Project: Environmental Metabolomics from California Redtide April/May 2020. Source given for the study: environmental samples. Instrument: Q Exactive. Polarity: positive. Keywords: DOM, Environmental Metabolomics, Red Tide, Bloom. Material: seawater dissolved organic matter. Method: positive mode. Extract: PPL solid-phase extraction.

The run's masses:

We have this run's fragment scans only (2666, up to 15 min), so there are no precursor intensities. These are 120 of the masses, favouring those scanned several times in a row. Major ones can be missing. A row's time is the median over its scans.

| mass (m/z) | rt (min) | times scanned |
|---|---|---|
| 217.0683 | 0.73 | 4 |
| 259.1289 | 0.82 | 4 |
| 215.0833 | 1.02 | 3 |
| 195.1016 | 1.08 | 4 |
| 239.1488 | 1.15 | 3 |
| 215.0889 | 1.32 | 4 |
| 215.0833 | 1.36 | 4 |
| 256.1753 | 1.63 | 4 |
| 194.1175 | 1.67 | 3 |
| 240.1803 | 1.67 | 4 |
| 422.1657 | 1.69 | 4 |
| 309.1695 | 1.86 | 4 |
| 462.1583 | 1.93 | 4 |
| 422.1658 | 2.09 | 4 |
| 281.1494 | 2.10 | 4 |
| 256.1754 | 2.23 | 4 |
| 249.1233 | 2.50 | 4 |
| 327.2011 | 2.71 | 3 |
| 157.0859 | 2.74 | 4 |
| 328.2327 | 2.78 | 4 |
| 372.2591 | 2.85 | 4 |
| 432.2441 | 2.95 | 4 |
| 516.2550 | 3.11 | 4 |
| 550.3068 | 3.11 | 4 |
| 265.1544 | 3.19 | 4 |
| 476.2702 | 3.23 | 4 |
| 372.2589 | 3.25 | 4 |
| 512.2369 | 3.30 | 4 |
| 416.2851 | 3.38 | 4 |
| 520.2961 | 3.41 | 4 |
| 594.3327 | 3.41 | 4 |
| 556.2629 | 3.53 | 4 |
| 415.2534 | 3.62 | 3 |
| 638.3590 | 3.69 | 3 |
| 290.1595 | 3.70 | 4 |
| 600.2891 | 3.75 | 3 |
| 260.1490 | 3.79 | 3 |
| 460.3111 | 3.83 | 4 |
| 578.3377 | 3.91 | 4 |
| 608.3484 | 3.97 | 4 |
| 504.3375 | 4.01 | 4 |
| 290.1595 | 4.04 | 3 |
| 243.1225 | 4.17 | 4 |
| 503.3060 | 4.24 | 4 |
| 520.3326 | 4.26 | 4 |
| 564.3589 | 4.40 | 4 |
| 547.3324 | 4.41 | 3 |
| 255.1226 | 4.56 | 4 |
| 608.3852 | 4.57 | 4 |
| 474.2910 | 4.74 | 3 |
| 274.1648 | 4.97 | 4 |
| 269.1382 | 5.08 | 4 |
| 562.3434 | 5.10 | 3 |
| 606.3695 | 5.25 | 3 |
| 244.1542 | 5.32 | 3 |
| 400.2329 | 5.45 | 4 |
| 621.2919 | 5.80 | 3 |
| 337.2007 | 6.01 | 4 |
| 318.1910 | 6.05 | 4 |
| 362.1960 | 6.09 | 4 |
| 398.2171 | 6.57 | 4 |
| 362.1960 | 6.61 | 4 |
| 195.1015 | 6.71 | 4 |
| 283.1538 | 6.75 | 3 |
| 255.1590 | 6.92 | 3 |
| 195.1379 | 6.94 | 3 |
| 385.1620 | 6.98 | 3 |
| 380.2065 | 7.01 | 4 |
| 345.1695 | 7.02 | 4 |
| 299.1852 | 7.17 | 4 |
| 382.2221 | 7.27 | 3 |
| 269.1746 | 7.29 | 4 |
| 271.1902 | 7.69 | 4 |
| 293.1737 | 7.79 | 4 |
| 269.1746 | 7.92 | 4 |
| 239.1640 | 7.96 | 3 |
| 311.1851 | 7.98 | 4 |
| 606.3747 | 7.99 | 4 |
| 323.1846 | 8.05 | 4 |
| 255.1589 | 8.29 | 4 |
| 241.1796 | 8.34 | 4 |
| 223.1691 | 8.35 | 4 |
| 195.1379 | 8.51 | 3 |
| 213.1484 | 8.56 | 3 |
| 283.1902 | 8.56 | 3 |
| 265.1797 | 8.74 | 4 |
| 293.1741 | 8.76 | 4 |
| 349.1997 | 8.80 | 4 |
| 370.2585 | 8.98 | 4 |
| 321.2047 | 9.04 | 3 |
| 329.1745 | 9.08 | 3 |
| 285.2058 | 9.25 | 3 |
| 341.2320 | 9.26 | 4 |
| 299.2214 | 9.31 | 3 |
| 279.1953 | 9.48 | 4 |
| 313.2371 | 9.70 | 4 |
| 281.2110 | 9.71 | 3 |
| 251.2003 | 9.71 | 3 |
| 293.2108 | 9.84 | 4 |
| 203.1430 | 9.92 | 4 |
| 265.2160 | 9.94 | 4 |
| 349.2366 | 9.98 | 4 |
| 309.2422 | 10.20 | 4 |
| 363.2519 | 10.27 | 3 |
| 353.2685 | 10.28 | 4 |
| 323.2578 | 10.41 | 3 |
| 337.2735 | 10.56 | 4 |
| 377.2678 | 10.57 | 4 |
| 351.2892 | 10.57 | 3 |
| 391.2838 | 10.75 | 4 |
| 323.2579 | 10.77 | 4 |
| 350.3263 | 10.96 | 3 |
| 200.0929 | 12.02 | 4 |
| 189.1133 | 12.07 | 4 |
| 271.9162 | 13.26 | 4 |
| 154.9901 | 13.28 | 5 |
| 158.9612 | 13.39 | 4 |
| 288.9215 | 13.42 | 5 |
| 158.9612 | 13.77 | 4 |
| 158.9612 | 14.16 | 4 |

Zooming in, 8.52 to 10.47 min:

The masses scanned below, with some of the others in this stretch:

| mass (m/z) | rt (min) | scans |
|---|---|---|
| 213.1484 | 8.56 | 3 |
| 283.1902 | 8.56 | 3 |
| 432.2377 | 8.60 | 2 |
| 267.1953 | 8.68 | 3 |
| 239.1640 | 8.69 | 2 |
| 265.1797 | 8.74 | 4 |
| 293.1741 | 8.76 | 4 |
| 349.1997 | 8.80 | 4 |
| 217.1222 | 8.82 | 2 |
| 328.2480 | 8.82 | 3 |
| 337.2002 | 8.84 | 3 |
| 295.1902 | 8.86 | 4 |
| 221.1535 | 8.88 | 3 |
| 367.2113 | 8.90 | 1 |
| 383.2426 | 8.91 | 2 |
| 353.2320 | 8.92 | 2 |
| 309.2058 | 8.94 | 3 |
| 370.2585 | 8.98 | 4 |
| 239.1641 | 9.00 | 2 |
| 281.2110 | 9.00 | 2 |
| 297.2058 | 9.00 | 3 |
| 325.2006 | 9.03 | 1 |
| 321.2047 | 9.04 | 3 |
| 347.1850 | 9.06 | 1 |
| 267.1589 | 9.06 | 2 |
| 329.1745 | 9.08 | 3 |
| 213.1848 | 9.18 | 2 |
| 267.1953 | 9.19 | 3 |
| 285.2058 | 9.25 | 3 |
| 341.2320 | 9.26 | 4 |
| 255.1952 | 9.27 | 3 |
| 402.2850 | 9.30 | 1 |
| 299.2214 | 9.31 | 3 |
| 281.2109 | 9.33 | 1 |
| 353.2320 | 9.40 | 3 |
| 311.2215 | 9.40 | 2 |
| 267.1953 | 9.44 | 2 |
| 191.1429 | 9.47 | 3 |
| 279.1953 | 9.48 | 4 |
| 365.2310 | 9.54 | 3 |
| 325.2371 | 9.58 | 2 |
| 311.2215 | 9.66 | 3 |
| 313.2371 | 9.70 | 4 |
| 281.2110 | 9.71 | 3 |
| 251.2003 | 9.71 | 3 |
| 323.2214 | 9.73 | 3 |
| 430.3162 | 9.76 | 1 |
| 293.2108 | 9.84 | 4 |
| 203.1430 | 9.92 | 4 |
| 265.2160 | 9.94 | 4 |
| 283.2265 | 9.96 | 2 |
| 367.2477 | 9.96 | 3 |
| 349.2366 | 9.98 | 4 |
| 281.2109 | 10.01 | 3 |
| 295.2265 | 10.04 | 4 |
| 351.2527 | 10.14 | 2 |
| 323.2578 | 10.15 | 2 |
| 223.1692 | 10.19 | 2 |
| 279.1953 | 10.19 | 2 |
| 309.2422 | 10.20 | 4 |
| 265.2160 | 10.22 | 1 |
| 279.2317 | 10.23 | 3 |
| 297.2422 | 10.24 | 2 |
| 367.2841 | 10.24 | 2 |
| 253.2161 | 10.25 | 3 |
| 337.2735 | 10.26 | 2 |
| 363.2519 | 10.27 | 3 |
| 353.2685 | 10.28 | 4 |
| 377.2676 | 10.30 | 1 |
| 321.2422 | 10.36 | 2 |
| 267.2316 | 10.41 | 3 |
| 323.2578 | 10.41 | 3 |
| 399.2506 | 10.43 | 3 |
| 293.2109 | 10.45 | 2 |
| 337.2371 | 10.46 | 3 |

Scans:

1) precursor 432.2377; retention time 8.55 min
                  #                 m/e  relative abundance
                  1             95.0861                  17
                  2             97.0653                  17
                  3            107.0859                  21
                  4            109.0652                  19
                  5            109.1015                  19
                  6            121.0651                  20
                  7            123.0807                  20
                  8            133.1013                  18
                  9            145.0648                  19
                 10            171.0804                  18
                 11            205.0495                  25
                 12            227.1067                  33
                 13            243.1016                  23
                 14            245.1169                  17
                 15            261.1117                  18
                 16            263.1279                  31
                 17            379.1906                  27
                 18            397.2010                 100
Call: Ion C24H34NO6+, likely [M+NH4]+ of C24H30O6; structure open. Confidence 0.92.
Peak formulas, by exact mass:
95.0861 C7H11+
97.0653 C6H9O+
107.0859 C8H11+
109.0652 C7H9O+
109.1015 C8H13+
121.0651 C8H9O+
145.0648 C10H9O+
171.0804 C12H11O+
205.0495 C11H9O4+
227.1067 C15H15O2+
243.1016 C15H15O3+
245.1169 C15H17O3+
263.1279 C15H19O4+
379.1906 C24H27O4+
397.2010 C24H29O5+

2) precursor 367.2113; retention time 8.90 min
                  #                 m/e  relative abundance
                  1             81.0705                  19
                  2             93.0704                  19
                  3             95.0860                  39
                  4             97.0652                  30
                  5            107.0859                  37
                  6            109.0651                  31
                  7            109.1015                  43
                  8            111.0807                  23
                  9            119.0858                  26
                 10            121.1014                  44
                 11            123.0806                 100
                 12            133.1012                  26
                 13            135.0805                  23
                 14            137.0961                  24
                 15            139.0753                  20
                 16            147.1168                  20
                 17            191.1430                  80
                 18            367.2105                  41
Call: Best ion formula, uncertain: C20H31O6+. Confidence 0.82.
Peak formulas, by exact mass:
81.0705 C6H9+
93.0704 C7H9+
95.0860 C7H11+
97.0652 C6H9O+
107.0859 C8H11+
109.0651 C7H9O+
109.1015 C8H13+
111.0807 C7H11O+
119.0858 C9H11+
139.0753 C8H11O2+
147.1168 C11H15+
191.1430 C13H19O+
367.2105 precursor

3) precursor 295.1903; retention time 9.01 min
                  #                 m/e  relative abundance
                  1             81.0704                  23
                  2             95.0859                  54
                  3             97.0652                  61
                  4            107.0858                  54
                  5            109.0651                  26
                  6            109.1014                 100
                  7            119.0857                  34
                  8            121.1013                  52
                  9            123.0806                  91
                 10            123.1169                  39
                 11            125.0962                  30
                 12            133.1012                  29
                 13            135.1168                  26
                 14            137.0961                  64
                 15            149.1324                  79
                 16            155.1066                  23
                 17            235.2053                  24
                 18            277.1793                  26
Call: The ion is C17H27O4+. Confidence 0.99.
Peak formulas, by exact mass:
81.0704 C6H9+
95.0859 C7H11+
97.0652 C6H9O+
107.0858 C8H11+
109.0651 C7H9O+
109.1014 C8H13+
119.0857 C9H11+
123.1169 C9H15+
125.0962 C8H13O+
149.1324 C11H17+
155.1066 C9H15O2+

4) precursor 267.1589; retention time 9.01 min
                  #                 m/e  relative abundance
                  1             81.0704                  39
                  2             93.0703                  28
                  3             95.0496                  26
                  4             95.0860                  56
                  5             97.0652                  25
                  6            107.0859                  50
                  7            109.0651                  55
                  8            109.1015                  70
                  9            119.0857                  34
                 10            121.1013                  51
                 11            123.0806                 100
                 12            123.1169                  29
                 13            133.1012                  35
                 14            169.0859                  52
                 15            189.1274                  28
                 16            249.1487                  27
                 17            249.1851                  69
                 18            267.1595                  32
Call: The ion is C15H23O4+. Confidence 1.00.
Peak formulas, by exact mass:
81.0704 C6H9+
93.0703 C7H9+
95.0496 C6H7O+
95.0860 C7H11+
97.0652 C6H9O+
107.0859 C8H11+
109.0651 C7H9O+
109.1015 C8H13+
119.0857 C9H11+
123.1169 C9H15+
169.0859 C9H13O3+
189.1274 C13H17O+
249.1487 C15H21O3+
267.1595 precursor

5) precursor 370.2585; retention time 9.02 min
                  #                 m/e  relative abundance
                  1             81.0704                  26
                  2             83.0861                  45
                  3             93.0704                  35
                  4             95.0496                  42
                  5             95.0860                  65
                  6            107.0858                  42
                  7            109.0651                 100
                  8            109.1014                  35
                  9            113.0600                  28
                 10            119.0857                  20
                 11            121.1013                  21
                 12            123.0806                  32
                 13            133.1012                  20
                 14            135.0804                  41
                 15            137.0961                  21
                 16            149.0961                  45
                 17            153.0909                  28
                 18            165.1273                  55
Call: Ion C20H36NO5+, likely [M+NH4]+ of C20H32O5; structure open. Confidence 0.95.
Peak formulas, by exact mass:
81.0704 C6H9+
83.0861 C6H11+
93.0704 C7H9+
95.0496 C6H7O+
95.0860 C7H11+
107.0858 C8H11+
109.0651 C7H9O+
109.1014 C8H13+
113.0600 C6H9O2+
119.0857 C9H11+
153.0909 C9H13O2+
165.1273 C11H17O+

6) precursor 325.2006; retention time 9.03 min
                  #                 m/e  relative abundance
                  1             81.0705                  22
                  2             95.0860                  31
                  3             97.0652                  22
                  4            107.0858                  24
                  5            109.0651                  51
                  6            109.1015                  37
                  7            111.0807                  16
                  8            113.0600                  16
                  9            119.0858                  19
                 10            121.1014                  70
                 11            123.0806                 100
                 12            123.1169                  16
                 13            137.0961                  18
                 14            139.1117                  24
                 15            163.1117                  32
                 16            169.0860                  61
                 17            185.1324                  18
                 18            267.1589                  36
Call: The ion is C18H29O5+. Confidence 0.99.
Peak formulas, by exact mass:
81.0705 C6H9+
95.0860 C7H11+
97.0652 C6H9O+
107.0858 C8H11+
109.0651 C7H9O+
109.1015 C8H13+
111.0807 C7H11O+
113.0600 C6H9O2+
119.0858 C9H11+
123.1169 C9H15+
139.1117 C9H15O+
163.1117 C11H15O+
169.0860 C9H13O3+
267.1589 C15H23O4+

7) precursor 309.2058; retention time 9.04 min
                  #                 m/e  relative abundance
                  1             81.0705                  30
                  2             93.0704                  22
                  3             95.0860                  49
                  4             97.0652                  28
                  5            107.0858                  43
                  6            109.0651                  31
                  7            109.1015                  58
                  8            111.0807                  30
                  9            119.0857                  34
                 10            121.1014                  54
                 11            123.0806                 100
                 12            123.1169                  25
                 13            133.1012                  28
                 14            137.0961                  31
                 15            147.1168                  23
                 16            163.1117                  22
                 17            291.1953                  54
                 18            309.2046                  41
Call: The ion is C18H29O4+. Confidence 0.98.
Peak formulas, by exact mass:
81.0705 C6H9+
93.0704 C7H9+
95.0860 C7H11+
97.0652 C6H9O+
107.0858 C8H11+
109.0651 C7H9O+
109.1015 C8H13+
111.0807 C7H11O+
119.0857 C9H11+
123.1169 C9H15+
147.1168 C11H15+
163.1117 C11H15O+
291.1953 C18H27O3+
309.2046 precursor

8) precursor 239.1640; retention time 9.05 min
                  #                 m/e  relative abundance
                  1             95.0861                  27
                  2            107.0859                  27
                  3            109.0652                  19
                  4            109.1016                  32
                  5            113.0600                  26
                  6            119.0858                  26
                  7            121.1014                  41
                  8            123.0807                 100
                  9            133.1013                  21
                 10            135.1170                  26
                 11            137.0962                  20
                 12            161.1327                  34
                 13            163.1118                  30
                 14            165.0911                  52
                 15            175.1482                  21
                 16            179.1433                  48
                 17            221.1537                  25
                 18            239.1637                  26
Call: The ion is C14H23O3+. Confidence 1.00.
Peak formulas, by exact mass:
95.0861 C7H11+
107.0859 C8H11+
109.0652 C7H9O+
109.1016 C8H13+
113.0600 C6H9O2+
119.0858 C9H11+
161.1327 C12H17+
163.1118 C11H15O+
165.0911 C10H13O2+
175.1482 C13H19+
179.1433 C12H19O+
221.1537 C14H21O2+
239.1637 precursor

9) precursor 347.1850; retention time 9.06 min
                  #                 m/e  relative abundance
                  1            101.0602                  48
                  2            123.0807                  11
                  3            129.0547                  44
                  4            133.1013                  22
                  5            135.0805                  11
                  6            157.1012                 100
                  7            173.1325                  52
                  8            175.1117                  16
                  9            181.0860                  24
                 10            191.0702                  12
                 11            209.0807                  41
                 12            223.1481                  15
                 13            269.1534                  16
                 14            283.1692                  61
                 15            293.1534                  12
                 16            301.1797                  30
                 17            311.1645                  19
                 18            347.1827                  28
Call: The ion is C20H27O5+. Confidence 1.00.
Peak formulas, by exact mass:
101.0602 C5H9O2+
129.0547 C6H9O3+
157.1012 C12H13+
173.1325 C13H17+
175.1117 C12H15O+
181.0860 C10H13O3+
191.0702 C11H11O3+
209.0807 C11H13O4+
223.1481 C17H19+
269.1534 C18H21O2+
283.1692 C19H23O2+
293.1534 C20H21O2+
301.1797 C19H25O3+
311.1645 C20H23O3+
347.1827 precursor

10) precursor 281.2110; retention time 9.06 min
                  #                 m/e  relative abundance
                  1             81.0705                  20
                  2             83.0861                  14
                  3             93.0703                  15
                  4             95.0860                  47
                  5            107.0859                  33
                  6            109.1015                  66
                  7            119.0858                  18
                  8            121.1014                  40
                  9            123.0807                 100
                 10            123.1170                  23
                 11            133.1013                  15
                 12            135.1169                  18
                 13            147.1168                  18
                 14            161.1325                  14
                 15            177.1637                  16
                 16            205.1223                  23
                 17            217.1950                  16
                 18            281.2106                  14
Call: The ion is C17H29O3+. Confidence 0.99.
Peak formulas, by exact mass:
81.0705 C6H9+
83.0861 C6H11+
93.0703 C7H9+
95.0860 C7H11+
107.0859 C8H11+
109.1015 C8H13+
119.0858 C9H11+
123.1170 C9H15+
147.1168 C11H15+
161.1325 C12H17+
177.1637 C13H21+
217.1950 C16H25+
281.2106 precursor

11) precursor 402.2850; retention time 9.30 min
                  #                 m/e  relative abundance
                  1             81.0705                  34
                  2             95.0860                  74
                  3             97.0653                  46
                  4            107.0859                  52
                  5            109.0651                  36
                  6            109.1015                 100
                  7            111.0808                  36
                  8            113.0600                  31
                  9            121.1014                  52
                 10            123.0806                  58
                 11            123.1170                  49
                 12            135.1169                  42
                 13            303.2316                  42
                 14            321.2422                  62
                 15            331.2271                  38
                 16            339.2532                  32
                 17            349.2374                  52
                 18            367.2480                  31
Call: Ion C21H40NO6+, likely [M+NH4]+ of C21H36O6; structure open. Confidence 0.96.
Peak formulas, by exact mass:
81.0705 C6H9+
95.0860 C7H11+
97.0653 C6H9O+
107.0859 C8H11+
109.0651 C7H9O+
109.1015 C8H13+
111.0808 C7H11O+
113.0600 C6H9O2+
123.1170 C9H15+
303.2316 C20H31O2+
321.2422 C20H33O3+
331.2271 C21H31O3+
339.2532 C20H35O4+
349.2374 C21H33O4+
367.2480 C21H35O5+

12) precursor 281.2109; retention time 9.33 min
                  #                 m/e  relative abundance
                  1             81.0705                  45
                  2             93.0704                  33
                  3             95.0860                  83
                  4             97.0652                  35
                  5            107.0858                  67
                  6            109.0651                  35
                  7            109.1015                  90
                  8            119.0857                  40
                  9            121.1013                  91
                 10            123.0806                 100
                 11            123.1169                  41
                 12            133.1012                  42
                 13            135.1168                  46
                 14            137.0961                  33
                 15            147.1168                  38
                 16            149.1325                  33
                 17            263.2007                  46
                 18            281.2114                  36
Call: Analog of Walleminone (C=C1CC(O)C(O)C(C)C(=O)CC2C1CC2(C)C); mass difference +28.0313, +C2H4. Likely C17H28O3, observed as [M+H]+. The scaffold is a hypothesis.
Peak formulas, by exact mass:
81.0705 C6H9+
93.0704 C7H9+
95.0860 C7H11+
97.0652 C6H9O+
107.0858 C8H11+
109.0651 C7H9O+
109.1015 C8H13+
119.0857 C9H11+
123.1169 C9H15+
147.1168 C11H15+
149.1325 C11H17+
263.2007 C17H27O2+
281.2114 precursor

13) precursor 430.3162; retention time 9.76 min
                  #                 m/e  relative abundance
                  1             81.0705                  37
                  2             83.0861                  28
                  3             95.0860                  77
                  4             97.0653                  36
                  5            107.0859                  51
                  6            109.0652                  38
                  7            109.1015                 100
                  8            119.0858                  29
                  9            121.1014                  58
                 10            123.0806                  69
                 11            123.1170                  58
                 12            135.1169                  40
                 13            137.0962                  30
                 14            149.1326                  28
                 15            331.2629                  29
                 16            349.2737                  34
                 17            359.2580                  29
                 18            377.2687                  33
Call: The ion is C23H44NO6+. Confidence 1.00.
Peak formulas, by exact mass:
81.0705 C6H9+
83.0861 C6H11+
95.0860 C7H11+
97.0653 C6H9O+
107.0859 C8H11+
109.0652 C7H9O+
109.1015 C8H13+
119.0858 C9H11+
123.1170 C9H15+
149.1326 C11H17+
349.2737 C22H37O3+
359.2580 C23H35O3+
377.2687 C23H37O4+

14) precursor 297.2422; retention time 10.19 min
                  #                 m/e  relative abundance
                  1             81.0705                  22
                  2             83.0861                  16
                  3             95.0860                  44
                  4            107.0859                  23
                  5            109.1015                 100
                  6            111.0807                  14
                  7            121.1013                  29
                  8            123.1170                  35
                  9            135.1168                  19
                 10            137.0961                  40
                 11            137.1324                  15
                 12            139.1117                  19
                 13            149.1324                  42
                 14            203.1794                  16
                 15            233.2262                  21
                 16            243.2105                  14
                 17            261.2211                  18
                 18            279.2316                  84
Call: The ion is C18H33O3+. Confidence 1.00.
Peak formulas, by exact mass:
81.0705 C6H9+
83.0861 C6H11+
95.0860 C7H11+
107.0859 C8H11+
109.1015 C8H13+
111.0807 C7H11O+
123.1170 C9H15+
137.1324 C10H17+
139.1117 C9H15O+
149.1324 C11H17+
203.1794 C15H23+
233.2262 C17H29+
243.2105 C18H27+
261.2211 C18H29O+
279.2316 C18H31O2+

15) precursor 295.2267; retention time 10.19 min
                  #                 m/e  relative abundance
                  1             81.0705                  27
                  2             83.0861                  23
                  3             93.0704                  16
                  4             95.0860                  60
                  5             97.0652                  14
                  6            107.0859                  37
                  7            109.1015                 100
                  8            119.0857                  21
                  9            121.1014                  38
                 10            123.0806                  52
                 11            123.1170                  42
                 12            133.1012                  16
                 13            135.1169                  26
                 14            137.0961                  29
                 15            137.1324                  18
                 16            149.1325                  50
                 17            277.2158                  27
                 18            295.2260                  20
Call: The ion is C18H31O3+. Confidence 1.00.
Peak formulas, by exact mass:
81.0705 C6H9+
83.0861 C6H11+
93.0704 C7H9+
95.0860 C7H11+
97.0652 C6H9O+
107.0859 C8H11+
109.1015 C8H13+
119.0857 C9H11+
123.1170 C9H15+
137.1324 C10H17+
149.1325 C11H17+
295.2260 precursor

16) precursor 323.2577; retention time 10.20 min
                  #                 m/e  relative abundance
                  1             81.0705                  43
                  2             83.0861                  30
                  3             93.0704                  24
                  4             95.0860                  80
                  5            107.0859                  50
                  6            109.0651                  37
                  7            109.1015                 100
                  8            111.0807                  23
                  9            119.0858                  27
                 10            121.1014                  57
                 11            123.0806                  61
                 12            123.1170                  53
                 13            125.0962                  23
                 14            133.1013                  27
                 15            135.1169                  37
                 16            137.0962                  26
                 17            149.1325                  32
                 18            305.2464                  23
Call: The ion is C20H35O3+. Confidence 1.00.
Peak formulas, by exact mass:
81.0705 C6H9+
83.0861 C6H11+
93.0704 C7H9+
95.0860 C7H11+
107.0859 C8H11+
109.0651 C7H9O+
109.1015 C8H13+
111.0807 C7H11O+
119.0858 C9H11+
123.1170 C9H15+
125.0962 C8H13O+
149.1325 C11H17+

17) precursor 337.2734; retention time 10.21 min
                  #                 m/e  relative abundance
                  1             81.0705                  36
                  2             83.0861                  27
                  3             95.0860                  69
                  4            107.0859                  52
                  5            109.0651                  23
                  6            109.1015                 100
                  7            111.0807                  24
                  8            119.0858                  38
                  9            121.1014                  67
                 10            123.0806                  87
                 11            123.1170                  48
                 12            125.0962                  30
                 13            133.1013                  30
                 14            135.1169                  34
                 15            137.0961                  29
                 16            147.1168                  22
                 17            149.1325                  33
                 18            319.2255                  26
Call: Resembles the [M+H]+ spectrum of FA 20:3 (m/z 307.2632); the precursor differs by +CH2O. Ion C21H37O3+, neutral C21H36O3. The link is tentative.
Peak formulas, by exact mass:
81.0705 C6H9+
83.0861 C6H11+
95.0860 C7H11+
107.0859 C8H11+
109.0651 C7H9O+
109.1015 C8H13+
111.0807 C7H11O+
119.0858 C9H11+
123.1170 C9H15+
125.0962 C8H13O+
147.1168 C11H15+
149.1325 C11H17+

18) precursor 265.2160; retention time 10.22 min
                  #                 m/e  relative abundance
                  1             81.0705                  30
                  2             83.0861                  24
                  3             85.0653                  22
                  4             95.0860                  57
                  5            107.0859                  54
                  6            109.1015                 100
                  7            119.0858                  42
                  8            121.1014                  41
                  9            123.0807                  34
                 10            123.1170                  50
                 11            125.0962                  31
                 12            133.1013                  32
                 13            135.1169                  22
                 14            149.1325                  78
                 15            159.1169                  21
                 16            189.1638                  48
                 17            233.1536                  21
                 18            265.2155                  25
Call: The ion is C17H29O2+. Confidence 1.00.
Peak formulas, by exact mass:
81.0705 C6H9+
83.0861 C6H11+
85.0653 C5H9O+
95.0860 C7H11+
107.0859 C8H11+
109.1015 C8H13+
119.0858 C9H11+
123.1170 C9H15+
125.0962 C8H13O+
149.1325 C11H17+
189.1638 C14H21+
265.2155 precursor

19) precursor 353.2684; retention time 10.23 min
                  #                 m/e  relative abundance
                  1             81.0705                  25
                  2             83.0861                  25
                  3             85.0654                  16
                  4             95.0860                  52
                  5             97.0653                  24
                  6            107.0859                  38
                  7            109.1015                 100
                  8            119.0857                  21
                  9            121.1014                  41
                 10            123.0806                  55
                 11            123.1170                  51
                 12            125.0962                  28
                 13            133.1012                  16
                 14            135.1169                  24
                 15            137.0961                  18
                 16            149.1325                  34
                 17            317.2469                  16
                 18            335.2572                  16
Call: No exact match. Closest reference: FA 18:2;O ([M+H]+ 297.2424), shifted by +56.0262 (+C3H4O). Likely C21H36O4, observed as [M+H]+. Treat the relationship as a lead only.
Peak formulas, by exact mass:
81.0705 C6H9+
83.0861 C6H11+
85.0654 C5H9O+
95.0860 C7H11+
97.0653 C6H9O+
107.0859 C8H11+
109.1015 C8H13+
119.0857 C9H11+
123.1170 C9H15+
125.0962 C8H13O+
149.1325 C11H17+

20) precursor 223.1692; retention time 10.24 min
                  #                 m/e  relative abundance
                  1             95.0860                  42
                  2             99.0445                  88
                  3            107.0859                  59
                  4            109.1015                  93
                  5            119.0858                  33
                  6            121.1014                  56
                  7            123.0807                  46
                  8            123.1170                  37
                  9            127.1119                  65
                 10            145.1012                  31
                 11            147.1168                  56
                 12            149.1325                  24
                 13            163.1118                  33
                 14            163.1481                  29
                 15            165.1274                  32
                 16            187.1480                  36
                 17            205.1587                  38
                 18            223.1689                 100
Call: The ion is C14H23O2+. Confidence 1.00.
Peak formulas, by exact mass:
95.0860 C7H11+
99.0445 C5H7O2+
107.0859 C8H11+
109.1015 C8H13+
119.0858 C9H11+
123.1170 C9H15+
127.1119 C8H15O+
147.1168 C11H15+
149.1325 C11H17+
163.1118 C11H15O+
163.1481 C12H19+
165.1274 C11H17O+
187.1480 C14H19+
205.1587 C14H21O+
223.1689 precursor

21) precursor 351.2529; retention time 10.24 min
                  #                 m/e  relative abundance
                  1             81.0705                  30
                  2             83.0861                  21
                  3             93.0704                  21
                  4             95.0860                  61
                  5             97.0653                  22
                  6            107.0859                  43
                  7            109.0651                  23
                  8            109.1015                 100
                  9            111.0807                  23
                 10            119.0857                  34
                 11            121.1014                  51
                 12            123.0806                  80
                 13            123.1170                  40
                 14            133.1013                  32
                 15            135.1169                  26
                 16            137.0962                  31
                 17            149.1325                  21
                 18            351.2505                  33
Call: The ion is C21H35O4+. Confidence 1.00.
Ranked candidates:
6% CCC1OC(=O)C(C)C(O)C(C)C(O)C(C)CC(C)C(=O)C(C)=CC1C as [M+H-H2O]+
4% CCC1OC(=O)C(C)=CC(C)C(O)C(C)CC(C)C(=O)C(C)=CC1C as [M+H]+
90% not listed
Peak formulas, by exact mass:
81.0705 C6H9+
83.0861 C6H11+
93.0704 C7H9+
95.0860 C7H11+
97.0653 C6H9O+
107.0859 C8H11+
109.0651 C7H9O+
109.1015 C8H13+
111.0807 C7H11O+
119.0857 C9H11+
123.1170 C9H15+
149.1325 C11H17+
351.2505 precursor

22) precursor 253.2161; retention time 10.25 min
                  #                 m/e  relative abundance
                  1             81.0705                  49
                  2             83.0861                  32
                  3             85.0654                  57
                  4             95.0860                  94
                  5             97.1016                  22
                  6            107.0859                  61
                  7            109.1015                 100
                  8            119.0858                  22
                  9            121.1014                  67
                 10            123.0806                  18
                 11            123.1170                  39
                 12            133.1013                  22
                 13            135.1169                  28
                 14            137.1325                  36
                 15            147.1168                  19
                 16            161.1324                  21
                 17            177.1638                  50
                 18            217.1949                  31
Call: The ion is C16H29O2+. Confidence 0.98.
Peak formulas, by exact mass:
81.0705 C6H9+
83.0861 C6H11+
85.0654 C5H9O+
95.0860 C7H11+
97.1016 C7H13+
107.0859 C8H11+
109.1015 C8H13+
119.0858 C9H11+
123.1170 C9H15+
137.1325 C10H17+
177.1638 C13H21+
217.1949 C16H25+

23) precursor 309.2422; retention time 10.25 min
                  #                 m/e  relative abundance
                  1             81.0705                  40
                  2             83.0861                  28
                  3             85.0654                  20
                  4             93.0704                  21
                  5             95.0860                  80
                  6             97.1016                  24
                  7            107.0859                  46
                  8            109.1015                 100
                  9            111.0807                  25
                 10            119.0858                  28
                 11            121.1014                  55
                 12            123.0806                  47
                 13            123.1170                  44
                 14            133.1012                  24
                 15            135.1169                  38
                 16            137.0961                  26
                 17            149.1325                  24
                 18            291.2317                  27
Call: The ion is C19H33O3+. Confidence 1.00.
Peak formulas, by exact mass:
81.0705 C6H9+
83.0861 C6H11+
85.0654 C5H9O+
93.0704 C7H9+
95.0860 C7H11+
97.1016 C7H13+
107.0859 C8H11+
109.1015 C8H13+
111.0807 C7H11O+
119.0858 C9H11+
123.1170 C9H15+
149.1325 C11H17+
291.2317 C19H31O2+

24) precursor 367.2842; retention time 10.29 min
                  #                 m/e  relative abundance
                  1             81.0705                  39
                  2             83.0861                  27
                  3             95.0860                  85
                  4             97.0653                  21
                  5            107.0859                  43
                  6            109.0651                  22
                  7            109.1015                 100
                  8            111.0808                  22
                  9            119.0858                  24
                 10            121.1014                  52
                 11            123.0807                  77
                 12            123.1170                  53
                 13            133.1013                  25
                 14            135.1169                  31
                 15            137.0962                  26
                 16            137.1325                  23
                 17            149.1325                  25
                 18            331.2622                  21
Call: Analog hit: FA 18:1;O2 | [M+H-H2O]+ | delta +70.0419 | +C4H6O. Ion formula C22H39O4+. The formula is firmer than the structure.
Peak formulas, by exact mass:
81.0705 C6H9+
83.0861 C6H11+
95.0860 C7H11+
97.0653 C6H9O+
107.0859 C8H11+
109.1015 C8H13+
111.0808 C7H11O+
119.0858 C9H11+
123.1170 C9H15+
137.1325 C10H17+
149.1325 C11H17+

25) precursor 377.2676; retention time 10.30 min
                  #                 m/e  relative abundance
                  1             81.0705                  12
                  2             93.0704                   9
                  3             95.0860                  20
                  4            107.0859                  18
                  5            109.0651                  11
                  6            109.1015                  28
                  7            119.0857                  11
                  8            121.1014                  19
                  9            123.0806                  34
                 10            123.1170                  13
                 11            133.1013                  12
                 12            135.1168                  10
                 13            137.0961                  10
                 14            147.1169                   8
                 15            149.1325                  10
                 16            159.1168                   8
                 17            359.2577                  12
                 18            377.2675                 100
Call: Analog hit: 5-(1,2,4a,5-tetramethyl-7-oxo-3,4,8,8a-tetrahydro-2H-naphthalen-1-yl)-3-methylpentanoic acid | CC1=CC(=O)CC2C1(C)CCC(C)C2(C)CCC(C)CC(=O)O | [M+H]+ | delta +56.0262 | +C3H4O. That gives C23H36O4 ([M+H]+). The formula is firmer than the structure.
Peak formulas, by exact mass:
81.0705 C6H9+
93.0704 C7H9+
95.0860 C7H11+
107.0859 C8H11+
109.0651 C7H9O+
109.1015 C8H13+
119.0857 C9H11+
123.1170 C9H15+
147.1169 C11H15+
149.1325 C11H17+
159.1168 C12H15+
377.2675 precursor

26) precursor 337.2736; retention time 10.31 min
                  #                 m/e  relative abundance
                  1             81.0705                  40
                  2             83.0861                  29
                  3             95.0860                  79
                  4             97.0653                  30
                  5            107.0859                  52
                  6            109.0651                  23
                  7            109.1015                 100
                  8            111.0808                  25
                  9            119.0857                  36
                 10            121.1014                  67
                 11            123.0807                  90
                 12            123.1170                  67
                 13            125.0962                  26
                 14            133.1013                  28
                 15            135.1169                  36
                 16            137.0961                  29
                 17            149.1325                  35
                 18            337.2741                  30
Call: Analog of FA 20:3; mass difference +30.0106, +CH2O. Likely C21H36O3, observed as [M+H]+. Treat the relationship as a lead only.
Peak formulas, by exact mass:
81.0705 C6H9+
83.0861 C6H11+
95.0860 C7H11+
97.0653 C6H9O+
107.0859 C8H11+
109.0651 C7H9O+
109.1015 C8H13+
111.0808 C7H11O+
119.0857 C9H11+
123.1170 C9H15+
125.0962 C8H13O+
149.1325 C11H17+
337.2741 precursor

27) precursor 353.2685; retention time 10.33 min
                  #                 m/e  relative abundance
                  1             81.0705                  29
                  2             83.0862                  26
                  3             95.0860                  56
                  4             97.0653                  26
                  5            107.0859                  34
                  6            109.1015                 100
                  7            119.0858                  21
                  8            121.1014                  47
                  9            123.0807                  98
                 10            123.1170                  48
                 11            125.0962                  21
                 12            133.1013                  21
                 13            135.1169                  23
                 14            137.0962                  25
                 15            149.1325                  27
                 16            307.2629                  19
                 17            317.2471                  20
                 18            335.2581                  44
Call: Ion C21H37O4+, likely [M+H]+ of C21H36O4; structure open. Confidence 0.75.
Peak formulas, by exact mass:
81.0705 C6H9+
83.0862 C6H11+
95.0860 C7H11+
97.0653 C6H9O+
107.0859 C8H11+
109.1015 C8H13+
119.0858 C9H11+
123.1170 C9H15+
125.0962 C8H13O+
149.1325 C11H17+
307.2629 C20H35O2+
335.2581 C21H35O3+

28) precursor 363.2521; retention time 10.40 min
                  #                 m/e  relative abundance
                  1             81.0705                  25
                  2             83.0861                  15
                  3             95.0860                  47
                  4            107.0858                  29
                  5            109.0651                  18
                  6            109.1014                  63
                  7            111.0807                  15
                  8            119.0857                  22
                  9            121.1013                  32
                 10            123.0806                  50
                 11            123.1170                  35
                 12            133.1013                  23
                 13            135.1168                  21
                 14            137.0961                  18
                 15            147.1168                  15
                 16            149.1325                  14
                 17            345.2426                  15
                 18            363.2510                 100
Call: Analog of Canrenoic acid (CC12CCC(=O)C=C1C=CC1C2CCC2(C)C1CCC2(O)CCC(=O)O); mass difference +4.0313, +H4. Ion C22H35O4+, neutral C22H34O4. The formula is firmer than the structure.
Peak formulas, by exact mass:
81.0705 C6H9+
83.0861 C6H11+
95.0860 C7H11+
107.0858 C8H11+
109.0651 C7H9O+
109.1014 C8H13+
111.0807 C7H11O+
119.0857 C9H11+
123.1170 C9H15+
147.1168 C11H15+
149.1325 C11H17+
363.2510 precursor

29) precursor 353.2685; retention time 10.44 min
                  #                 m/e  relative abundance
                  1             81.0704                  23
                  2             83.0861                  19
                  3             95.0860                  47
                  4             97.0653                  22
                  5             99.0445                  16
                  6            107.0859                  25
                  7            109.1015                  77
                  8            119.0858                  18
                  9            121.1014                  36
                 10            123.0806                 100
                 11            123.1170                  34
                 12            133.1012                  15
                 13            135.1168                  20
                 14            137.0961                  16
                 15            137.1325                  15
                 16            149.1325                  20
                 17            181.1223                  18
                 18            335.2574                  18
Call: Ion C21H37O4+, likely [M+H]+ of C21H36O4; structure open. Confidence 0.75.
Peak formulas, by exact mass:
81.0704 C6H9+
83.0861 C6H11+
95.0860 C7H11+
97.0653 C6H9O+
99.0445 C5H7O2+
107.0859 C8H11+
109.1015 C8H13+
119.0858 C9H11+
123.1170 C9H15+
137.1325 C10H17+
149.1325 C11H17+
181.1223 C11H17O2+

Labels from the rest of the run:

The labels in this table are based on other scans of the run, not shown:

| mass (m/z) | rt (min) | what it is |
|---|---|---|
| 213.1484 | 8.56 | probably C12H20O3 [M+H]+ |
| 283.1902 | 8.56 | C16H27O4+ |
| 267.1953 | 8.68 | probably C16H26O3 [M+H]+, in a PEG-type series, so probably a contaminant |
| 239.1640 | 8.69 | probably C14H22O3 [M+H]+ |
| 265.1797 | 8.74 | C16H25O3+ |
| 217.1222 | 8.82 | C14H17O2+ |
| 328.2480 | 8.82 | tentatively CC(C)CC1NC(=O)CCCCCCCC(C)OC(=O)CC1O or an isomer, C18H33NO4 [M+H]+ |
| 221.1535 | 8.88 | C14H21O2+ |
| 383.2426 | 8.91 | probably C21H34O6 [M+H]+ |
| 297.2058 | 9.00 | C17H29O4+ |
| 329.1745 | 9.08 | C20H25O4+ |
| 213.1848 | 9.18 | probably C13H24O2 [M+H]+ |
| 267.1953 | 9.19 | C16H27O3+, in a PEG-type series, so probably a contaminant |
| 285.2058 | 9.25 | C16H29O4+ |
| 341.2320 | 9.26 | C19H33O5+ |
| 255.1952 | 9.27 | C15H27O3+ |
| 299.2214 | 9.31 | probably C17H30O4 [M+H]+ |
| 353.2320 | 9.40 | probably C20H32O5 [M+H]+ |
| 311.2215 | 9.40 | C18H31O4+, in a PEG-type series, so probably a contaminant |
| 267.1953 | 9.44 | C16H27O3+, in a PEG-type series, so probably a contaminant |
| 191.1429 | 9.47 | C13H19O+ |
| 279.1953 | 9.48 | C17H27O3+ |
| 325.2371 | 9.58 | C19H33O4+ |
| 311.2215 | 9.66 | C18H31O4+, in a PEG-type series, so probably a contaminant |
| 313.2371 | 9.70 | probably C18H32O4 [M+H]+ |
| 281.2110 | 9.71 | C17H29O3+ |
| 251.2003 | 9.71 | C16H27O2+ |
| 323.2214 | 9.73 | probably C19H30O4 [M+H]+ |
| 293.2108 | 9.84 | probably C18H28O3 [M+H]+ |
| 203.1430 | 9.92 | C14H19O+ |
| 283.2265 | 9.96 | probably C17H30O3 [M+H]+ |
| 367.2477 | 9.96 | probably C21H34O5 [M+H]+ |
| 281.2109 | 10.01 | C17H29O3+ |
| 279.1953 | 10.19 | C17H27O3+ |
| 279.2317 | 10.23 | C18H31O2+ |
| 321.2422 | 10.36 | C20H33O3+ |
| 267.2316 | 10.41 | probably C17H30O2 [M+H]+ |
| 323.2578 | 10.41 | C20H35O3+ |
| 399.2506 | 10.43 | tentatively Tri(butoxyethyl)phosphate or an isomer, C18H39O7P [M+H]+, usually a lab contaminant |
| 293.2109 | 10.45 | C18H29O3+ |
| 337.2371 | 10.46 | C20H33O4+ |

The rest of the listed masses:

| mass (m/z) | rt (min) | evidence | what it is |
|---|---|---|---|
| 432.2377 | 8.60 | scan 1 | probably C24H30O6 [M+NH4]+ |
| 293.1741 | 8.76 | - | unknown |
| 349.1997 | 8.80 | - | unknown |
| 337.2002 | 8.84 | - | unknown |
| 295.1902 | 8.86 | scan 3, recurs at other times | C17H27O4+ (perhaps background, or a peak's tail) |
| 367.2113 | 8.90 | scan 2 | tentatively C20H31O6+ |
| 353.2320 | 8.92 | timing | probably [M+H]+ of the molecule that gives 370.2585 (C20H32O5) |
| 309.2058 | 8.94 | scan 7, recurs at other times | C18H29O4+ (perhaps background, or a peak's tail) |
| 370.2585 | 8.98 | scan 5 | probably C20H32O5 [M+NH4]+ |
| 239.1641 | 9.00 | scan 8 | C14H23O3+ |
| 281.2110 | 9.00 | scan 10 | C17H29O3+ |
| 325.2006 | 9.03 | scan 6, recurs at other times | C18H29O5+ (perhaps background, or a peak's tail) |
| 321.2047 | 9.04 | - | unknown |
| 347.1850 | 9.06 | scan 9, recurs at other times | C20H27O5+ (perhaps background, or a peak's tail) |
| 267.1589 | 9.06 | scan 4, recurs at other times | C15H23O4+ (perhaps background, or a peak's tail) |
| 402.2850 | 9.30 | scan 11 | probably C21H36O6 [M+NH4]+ |
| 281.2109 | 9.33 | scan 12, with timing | probably [M+H-H2O]+ of the molecule that gives 299.2214 (C17H30O4) |
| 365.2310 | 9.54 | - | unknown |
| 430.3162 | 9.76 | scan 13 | C23H44NO6+ |
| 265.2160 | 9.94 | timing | probably [M+H-H2O]+ of the molecule that gives 283.2265 (C17H30O3) |
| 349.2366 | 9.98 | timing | probably [M+H-H2O]+ of the molecule that gives 367.2477 (C21H34O5) |
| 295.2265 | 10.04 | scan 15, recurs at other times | C18H31O3+ (perhaps background, or a peak's tail) |
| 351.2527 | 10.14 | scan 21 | C21H35O4+ |
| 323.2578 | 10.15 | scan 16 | C20H35O3+ |
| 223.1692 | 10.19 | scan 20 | C14H23O2+, in a PEG-type series, so probably a contaminant |
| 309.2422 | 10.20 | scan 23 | C19H33O3+ |
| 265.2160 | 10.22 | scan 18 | C17H29O2+ |
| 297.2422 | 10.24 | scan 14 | C18H33O3+ |
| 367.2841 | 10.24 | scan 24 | C22H39O4+ |
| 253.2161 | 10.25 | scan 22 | C16H29O2+ |
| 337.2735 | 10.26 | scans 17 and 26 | probably C21H36O3 [M+H]+ |
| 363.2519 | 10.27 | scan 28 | C22H35O4+ |
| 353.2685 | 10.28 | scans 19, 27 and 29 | probably C21H36O4 [M+H]+ |
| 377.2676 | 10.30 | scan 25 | probably C23H36O4 [M+H]+ |

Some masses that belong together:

- At 8.98 min, 2 masses probably come from one molecule, C20H32O5: 370.2585 [M+NH4]+ and 353.2320 [M+H]+.
- At 9.31 min, 2 masses probably come from one molecule, C17H30O4: 299.2214 [M+H]+ and 281.2109 [M+H-H2O]+.
- At 9.96 min, 2 masses probably come from one molecule, C17H30O3: 283.2265 [M+H]+ and 265.2160 [M+H-H2O]+.
- At 9.96 min, 2 masses probably come from one molecule, C21H34O5: 367.2477 [M+H]+ and 349.2366 [M+H-H2O]+.